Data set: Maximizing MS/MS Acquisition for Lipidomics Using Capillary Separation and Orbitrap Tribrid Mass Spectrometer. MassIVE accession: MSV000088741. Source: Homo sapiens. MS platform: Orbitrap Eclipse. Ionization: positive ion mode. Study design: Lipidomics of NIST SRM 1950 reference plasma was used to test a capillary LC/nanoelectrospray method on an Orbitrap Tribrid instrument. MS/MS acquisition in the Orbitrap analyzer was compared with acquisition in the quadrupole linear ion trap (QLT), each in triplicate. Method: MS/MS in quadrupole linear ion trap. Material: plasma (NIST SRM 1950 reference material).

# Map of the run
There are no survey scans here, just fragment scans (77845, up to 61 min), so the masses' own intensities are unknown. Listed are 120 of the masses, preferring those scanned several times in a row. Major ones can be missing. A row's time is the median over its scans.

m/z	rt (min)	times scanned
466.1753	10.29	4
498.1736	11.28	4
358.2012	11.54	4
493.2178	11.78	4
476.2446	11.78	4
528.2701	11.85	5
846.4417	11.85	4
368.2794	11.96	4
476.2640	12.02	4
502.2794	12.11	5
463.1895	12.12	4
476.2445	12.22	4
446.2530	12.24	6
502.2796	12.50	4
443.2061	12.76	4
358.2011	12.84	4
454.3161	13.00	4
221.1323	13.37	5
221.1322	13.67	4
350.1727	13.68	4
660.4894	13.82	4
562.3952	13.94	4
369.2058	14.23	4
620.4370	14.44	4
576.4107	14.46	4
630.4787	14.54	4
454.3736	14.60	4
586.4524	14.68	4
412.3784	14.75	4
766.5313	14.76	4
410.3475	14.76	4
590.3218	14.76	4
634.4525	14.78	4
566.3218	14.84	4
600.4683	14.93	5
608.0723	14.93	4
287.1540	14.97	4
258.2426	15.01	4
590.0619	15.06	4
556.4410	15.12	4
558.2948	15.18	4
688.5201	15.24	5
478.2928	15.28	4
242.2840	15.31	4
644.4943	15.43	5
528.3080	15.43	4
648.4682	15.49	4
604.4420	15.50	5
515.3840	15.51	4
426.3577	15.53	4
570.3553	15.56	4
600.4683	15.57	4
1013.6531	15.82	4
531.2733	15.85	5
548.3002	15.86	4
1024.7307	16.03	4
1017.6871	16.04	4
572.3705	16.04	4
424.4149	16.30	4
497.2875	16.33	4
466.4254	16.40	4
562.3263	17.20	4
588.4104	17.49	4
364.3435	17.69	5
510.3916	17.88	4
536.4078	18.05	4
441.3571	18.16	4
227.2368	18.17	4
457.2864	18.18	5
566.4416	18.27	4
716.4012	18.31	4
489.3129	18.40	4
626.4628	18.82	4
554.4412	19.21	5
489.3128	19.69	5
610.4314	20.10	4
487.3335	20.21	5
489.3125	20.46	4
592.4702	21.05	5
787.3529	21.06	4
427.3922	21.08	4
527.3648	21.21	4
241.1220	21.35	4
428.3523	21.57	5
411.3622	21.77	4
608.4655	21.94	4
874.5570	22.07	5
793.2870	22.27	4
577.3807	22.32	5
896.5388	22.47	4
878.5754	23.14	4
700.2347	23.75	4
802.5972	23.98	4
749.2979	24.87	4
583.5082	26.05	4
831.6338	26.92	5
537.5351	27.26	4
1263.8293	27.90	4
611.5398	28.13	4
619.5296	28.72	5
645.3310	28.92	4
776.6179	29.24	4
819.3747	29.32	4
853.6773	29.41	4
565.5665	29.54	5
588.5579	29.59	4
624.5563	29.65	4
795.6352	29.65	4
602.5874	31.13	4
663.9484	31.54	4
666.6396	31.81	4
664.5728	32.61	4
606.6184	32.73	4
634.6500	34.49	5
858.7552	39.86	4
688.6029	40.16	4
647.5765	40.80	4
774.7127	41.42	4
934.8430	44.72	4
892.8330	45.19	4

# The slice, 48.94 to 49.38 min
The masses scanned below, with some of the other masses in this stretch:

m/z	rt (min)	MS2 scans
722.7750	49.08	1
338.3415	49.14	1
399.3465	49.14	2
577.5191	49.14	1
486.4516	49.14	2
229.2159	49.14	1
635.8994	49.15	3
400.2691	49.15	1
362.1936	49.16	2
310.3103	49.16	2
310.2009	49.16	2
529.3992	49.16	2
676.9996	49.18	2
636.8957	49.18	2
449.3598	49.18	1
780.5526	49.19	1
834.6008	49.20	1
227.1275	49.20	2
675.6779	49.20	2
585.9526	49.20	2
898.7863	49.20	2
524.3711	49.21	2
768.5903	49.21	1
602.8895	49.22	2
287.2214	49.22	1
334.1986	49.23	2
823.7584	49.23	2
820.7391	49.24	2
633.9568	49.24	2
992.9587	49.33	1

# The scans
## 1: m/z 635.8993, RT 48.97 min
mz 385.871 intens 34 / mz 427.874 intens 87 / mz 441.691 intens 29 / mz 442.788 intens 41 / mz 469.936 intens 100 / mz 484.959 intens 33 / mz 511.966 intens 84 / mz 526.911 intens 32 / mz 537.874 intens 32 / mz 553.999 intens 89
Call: Likely inorganic or metal-containing ion.

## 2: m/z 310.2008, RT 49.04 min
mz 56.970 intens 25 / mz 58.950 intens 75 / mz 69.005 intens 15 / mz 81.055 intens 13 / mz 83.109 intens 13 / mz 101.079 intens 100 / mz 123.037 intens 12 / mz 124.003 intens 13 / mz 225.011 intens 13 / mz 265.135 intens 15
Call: Tentative composition C17H28NO4+. A better scan would help confirm this. Some main peaks are unassigned, so the spectrum may be mixed.

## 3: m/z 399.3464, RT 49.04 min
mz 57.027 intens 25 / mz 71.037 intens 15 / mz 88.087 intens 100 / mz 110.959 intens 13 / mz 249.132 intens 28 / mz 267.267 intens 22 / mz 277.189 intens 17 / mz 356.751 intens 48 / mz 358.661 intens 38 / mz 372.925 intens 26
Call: No confident match or formula.

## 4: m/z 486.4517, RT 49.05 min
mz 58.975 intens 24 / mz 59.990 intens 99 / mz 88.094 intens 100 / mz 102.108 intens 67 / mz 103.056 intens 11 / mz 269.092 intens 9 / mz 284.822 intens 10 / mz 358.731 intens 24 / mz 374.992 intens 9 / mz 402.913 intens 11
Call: Tentative composition C29H60NO4+. A better scan would help confirm this. Some main peaks are unassigned, so the spectrum may be mixed.

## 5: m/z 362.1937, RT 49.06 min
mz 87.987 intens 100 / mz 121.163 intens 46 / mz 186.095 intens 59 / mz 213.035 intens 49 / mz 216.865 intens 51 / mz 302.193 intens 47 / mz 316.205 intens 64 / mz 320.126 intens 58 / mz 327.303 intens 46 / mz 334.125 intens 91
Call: Unknown.

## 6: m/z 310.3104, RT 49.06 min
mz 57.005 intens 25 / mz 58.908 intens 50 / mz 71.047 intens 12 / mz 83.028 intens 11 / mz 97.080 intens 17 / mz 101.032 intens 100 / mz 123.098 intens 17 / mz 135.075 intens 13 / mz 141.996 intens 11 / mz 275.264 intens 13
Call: Tentative composition C20H40NO+. Some main peaks are unassigned, so the spectrum may be mixed.

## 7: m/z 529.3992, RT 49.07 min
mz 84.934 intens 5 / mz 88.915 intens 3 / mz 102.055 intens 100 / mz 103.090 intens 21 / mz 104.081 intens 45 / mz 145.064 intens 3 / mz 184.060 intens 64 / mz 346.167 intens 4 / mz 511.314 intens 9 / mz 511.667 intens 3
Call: Unknown.

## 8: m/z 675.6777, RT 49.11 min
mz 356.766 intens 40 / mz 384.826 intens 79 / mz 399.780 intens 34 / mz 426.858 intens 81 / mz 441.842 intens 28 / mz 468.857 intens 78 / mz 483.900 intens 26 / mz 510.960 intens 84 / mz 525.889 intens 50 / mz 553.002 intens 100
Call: Likely inorganic or metal-containing ion.

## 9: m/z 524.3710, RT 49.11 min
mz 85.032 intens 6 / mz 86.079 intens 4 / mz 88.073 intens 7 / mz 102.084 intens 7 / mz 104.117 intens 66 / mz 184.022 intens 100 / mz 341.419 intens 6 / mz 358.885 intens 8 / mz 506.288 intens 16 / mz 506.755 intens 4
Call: The ion is C26H55NO7P+. A better scan would help confirm this. Some main peaks are unassigned, so the spectrum may be mixed.

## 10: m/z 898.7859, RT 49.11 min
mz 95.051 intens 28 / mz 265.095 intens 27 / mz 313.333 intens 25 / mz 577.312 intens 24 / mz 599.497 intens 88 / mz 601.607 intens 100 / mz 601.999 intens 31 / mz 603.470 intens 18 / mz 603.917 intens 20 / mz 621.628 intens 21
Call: Tentative composition C57H104NO6+. Some main peaks are unassigned, so the spectrum may be mixed.

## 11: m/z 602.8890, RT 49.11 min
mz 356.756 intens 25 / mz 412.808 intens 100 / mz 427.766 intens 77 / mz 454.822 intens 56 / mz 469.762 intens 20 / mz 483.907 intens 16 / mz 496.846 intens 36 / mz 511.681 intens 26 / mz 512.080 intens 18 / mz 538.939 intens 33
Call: Likely inorganic or metal-containing ion.

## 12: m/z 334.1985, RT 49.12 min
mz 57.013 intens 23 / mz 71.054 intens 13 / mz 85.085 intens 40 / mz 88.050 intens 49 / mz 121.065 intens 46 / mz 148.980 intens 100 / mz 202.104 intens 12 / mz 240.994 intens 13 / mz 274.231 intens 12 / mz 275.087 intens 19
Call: Tentative composition C17H29NNaO4+. This ion alone may not settle the call. Some main peaks are unassigned, so the spectrum may be mixed.

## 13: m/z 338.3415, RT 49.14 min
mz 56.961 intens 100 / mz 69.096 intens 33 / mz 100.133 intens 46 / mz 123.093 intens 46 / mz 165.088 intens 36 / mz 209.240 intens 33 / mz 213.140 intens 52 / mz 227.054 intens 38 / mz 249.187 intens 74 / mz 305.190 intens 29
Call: No confident match or formula.

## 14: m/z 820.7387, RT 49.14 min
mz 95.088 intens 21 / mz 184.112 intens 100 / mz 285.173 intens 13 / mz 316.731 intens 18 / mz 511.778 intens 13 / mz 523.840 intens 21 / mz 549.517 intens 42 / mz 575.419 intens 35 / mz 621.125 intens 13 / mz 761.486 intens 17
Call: Tentative composition C51H98NO6+. Some main peaks are unassigned, so the spectrum may be mixed.

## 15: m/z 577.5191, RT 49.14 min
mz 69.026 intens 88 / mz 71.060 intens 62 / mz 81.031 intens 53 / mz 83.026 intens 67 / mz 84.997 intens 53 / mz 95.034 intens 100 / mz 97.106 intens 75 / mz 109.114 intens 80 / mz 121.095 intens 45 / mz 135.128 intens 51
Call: Unassigned.

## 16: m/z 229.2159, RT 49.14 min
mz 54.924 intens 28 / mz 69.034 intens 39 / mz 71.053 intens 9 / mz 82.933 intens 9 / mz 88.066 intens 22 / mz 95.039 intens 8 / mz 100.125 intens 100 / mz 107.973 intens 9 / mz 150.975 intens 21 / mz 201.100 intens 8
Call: Tentative composition C14H29O2+.
Peak formulas, by exact mass: 69.034 C4H5O+
Structure candidates for C14H28O2 [M+H]+, most likely first: Ethyl dodecanoate, CCCCCCCCCCCC(=O)OCC, p=0.09; Hexyl octanoate, CCCCCCCC(=O)OCCCCCC, p=0.03; something else, p=0.88

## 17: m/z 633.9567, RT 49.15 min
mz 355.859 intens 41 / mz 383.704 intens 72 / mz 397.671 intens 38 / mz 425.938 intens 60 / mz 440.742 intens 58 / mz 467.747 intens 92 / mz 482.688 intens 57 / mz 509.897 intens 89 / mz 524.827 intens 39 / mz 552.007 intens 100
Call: Likely inorganic or metal-containing ion.

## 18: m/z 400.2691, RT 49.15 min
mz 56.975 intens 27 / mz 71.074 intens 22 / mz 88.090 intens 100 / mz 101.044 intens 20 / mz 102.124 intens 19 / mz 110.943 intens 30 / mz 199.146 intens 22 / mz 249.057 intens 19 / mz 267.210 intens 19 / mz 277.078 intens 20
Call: Tentative composition C21H38NO6+. A better scan would help confirm this. Some main peaks are unassigned, so the spectrum may be mixed.

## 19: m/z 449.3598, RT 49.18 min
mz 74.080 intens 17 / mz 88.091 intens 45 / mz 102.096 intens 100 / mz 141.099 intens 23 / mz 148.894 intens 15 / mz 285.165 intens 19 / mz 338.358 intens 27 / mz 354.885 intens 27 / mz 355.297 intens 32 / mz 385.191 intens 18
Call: The ion is C26H50NaO4+. This ion alone may not settle the call. Some main peaks are unassigned, so the spectrum may be mixed.

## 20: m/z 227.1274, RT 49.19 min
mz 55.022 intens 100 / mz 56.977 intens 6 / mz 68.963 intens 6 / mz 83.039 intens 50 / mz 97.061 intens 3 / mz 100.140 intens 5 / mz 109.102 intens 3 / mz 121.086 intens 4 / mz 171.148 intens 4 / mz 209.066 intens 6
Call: The ion is C12H19O4+. A better scan would help confirm this. Some main peaks are unassigned, so the spectrum may be mixed.

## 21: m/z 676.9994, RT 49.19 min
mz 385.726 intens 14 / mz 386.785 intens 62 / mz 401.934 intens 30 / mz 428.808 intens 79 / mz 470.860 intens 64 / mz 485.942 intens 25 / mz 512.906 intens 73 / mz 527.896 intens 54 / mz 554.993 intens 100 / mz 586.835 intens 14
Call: Likely inorganic or metal-containing ion.

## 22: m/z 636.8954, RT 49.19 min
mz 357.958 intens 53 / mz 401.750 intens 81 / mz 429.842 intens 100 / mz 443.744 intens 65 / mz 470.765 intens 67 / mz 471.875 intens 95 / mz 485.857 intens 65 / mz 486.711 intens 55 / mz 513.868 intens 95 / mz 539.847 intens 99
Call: Likely inorganic or metal-containing ion.

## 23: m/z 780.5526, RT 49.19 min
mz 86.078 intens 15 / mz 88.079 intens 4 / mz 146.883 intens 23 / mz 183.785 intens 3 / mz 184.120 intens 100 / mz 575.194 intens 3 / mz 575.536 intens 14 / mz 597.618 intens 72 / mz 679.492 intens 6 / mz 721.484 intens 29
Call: Tentative composition C44H79NO8P+. A better scan would help confirm this. Some main peaks are unassigned, so the spectrum may be mixed.

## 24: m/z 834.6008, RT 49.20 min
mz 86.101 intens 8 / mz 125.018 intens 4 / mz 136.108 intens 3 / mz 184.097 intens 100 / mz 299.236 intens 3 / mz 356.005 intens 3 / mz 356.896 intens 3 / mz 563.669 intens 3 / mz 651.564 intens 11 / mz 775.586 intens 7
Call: Probably PC 40:6, C48H84NO8P, as [M+H]+.
Peak formulas, by exact mass: 184.097 C9H14NO3+

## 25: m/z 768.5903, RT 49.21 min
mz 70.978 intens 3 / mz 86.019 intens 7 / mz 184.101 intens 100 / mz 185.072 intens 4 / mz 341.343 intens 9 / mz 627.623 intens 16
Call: Probably PC 36:2, C44H84NO8P, as [M+H-H2O]+.

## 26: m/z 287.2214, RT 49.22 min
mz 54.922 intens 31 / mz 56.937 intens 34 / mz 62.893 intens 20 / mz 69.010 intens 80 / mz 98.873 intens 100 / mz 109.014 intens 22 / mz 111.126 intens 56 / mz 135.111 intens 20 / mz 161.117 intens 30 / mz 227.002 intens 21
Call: Tentative composition C16H31O4+. Some main peaks are unassigned, so the spectrum may be mixed.

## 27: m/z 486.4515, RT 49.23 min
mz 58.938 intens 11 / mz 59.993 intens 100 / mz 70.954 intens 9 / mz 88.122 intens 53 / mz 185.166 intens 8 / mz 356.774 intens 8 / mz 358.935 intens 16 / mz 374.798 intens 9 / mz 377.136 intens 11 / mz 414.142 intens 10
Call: Tentative composition C29H60NO4+. Some main peaks are unassigned, so the spectrum may be mixed.

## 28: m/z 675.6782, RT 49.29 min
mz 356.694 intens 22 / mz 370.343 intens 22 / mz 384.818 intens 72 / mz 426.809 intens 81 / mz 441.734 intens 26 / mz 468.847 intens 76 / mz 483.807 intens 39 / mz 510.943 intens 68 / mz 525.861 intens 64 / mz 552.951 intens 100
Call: Likely inorganic or metal-containing ion.

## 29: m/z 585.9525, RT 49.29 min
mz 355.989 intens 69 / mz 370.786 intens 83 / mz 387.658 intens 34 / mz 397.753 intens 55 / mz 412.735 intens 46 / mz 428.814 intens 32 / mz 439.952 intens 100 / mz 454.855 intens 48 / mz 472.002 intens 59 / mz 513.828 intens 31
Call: Likely inorganic or metal-containing ion.

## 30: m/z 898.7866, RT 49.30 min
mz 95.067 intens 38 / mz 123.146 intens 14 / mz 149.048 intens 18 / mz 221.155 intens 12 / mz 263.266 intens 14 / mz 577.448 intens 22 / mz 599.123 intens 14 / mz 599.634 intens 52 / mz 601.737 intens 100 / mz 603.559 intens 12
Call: Tentative composition C57H104NO6+. Some main peaks are unassigned, so the spectrum may be mixed.

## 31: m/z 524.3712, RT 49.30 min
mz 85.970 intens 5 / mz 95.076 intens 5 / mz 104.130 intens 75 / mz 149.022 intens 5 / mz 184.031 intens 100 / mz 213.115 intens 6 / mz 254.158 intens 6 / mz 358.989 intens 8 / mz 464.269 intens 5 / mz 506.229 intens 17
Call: Tentative composition C26H55NO7P+.

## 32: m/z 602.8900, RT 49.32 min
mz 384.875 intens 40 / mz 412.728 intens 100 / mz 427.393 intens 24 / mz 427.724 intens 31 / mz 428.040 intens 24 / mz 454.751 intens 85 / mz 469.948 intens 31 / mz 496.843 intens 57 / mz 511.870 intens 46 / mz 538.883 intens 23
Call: Likely inorganic or metal-containing ion.

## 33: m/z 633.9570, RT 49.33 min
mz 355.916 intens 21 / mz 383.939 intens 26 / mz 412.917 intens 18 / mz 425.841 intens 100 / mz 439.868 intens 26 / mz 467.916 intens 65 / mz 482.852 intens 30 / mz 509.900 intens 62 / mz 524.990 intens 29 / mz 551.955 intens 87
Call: Likely inorganic or metal-containing ion.

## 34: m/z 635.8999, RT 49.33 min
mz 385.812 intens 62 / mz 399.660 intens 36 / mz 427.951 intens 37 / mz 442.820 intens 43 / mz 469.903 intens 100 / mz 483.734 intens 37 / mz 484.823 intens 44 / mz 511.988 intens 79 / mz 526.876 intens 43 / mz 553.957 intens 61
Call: Likely inorganic or metal-containing ion.

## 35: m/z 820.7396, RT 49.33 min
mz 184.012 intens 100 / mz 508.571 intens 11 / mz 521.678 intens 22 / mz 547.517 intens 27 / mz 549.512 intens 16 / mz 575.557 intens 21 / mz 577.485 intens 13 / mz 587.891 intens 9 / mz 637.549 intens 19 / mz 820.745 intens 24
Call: Tentative composition C51H98NO6+. A better scan would help confirm this.

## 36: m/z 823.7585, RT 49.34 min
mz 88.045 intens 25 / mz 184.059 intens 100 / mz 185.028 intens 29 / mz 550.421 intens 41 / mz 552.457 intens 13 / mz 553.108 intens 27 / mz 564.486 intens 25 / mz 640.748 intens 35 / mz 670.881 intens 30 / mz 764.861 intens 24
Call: Tentative composition C51H100NO6+. What was isolated is the M+1 isotope of that ion.

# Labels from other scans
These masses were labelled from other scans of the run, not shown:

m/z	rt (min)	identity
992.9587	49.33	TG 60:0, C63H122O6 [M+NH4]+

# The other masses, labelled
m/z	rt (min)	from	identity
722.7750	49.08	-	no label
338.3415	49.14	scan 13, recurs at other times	no label (perhaps background, or a peak's tail)
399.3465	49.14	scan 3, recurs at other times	no label (perhaps background, or a peak's tail)
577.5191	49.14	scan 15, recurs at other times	no label (perhaps background, or a peak's tail)
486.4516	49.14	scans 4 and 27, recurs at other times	tentatively C29H60NO4+ (the spectrum may be mixed) (perhaps background, or a peak's tail)
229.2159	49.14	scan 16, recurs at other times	tentatively C14H29O2+ (perhaps background, or a peak's tail)
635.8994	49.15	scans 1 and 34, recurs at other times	probably an inorganic or metal-containing ion (perhaps background, or a peak's tail)
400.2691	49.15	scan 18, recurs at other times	tentatively C21H38NO6+ (the spectrum may be mixed) (perhaps background, or a peak's tail)
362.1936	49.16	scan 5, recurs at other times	no label (perhaps background, or a peak's tail)
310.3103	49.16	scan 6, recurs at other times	tentatively C20H40NO+ (the spectrum may be mixed) (perhaps background, or a peak's tail)
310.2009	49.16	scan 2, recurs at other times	tentatively C17H28NO4+ (the spectrum may be mixed) (perhaps background, or a peak's tail)
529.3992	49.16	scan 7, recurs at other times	no label (perhaps background, or a peak's tail)
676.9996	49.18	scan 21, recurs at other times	probably an inorganic or metal-containing ion (perhaps background, or a peak's tail)
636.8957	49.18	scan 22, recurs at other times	probably an inorganic or metal-containing ion (perhaps background, or a peak's tail)
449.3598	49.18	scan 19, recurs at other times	probably C26H50NaO4+ (the spectrum may be mixed) (perhaps background, or a peak's tail)
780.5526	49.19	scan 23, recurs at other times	tentatively C44H79NO8P+ (the spectrum may be mixed) (perhaps background, or a peak's tail)
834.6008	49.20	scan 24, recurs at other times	likely PC 40:6, C48H84NO8P [M+H]+ (perhaps background, or a peak's tail)
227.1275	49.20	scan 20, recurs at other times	probably C12H19O4+ (the spectrum may be mixed) (perhaps background, or a peak's tail)
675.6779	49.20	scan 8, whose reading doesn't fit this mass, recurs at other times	no label (perhaps background, or a peak's tail)
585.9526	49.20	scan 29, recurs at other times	probably an inorganic or metal-containing ion (perhaps background, or a peak's tail)
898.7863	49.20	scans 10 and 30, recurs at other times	tentatively C57H104NO6+ (the spectrum may be mixed) (perhaps background, or a peak's tail)
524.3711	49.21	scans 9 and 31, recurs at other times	probably C26H55NO7P+ (the spectrum may be mixed) (perhaps background, or a peak's tail)
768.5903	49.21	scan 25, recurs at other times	likely PC 36:2, C44H84NO8P [M+H-H2O]+ (perhaps background, or a peak's tail)
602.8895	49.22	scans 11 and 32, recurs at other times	probably an inorganic or metal-containing ion (perhaps background, or a peak's tail)
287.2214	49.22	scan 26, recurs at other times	tentatively C16H31O4+ (the spectrum may be mixed) (perhaps background, or a peak's tail)
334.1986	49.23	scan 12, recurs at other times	tentatively C17H29NNaO4+ (the spectrum may be mixed) (perhaps background, or a peak's tail)
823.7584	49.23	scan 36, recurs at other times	perhaps an isotope peak of C51H100NO6+ (perhaps background, or a peak's tail)
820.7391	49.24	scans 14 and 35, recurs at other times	tentatively C51H98NO6+ (the spectrum may be mixed) (perhaps background, or a peak's tail)
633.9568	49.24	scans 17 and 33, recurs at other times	probably an inorganic or metal-containing ion (perhaps background, or a peak's tail)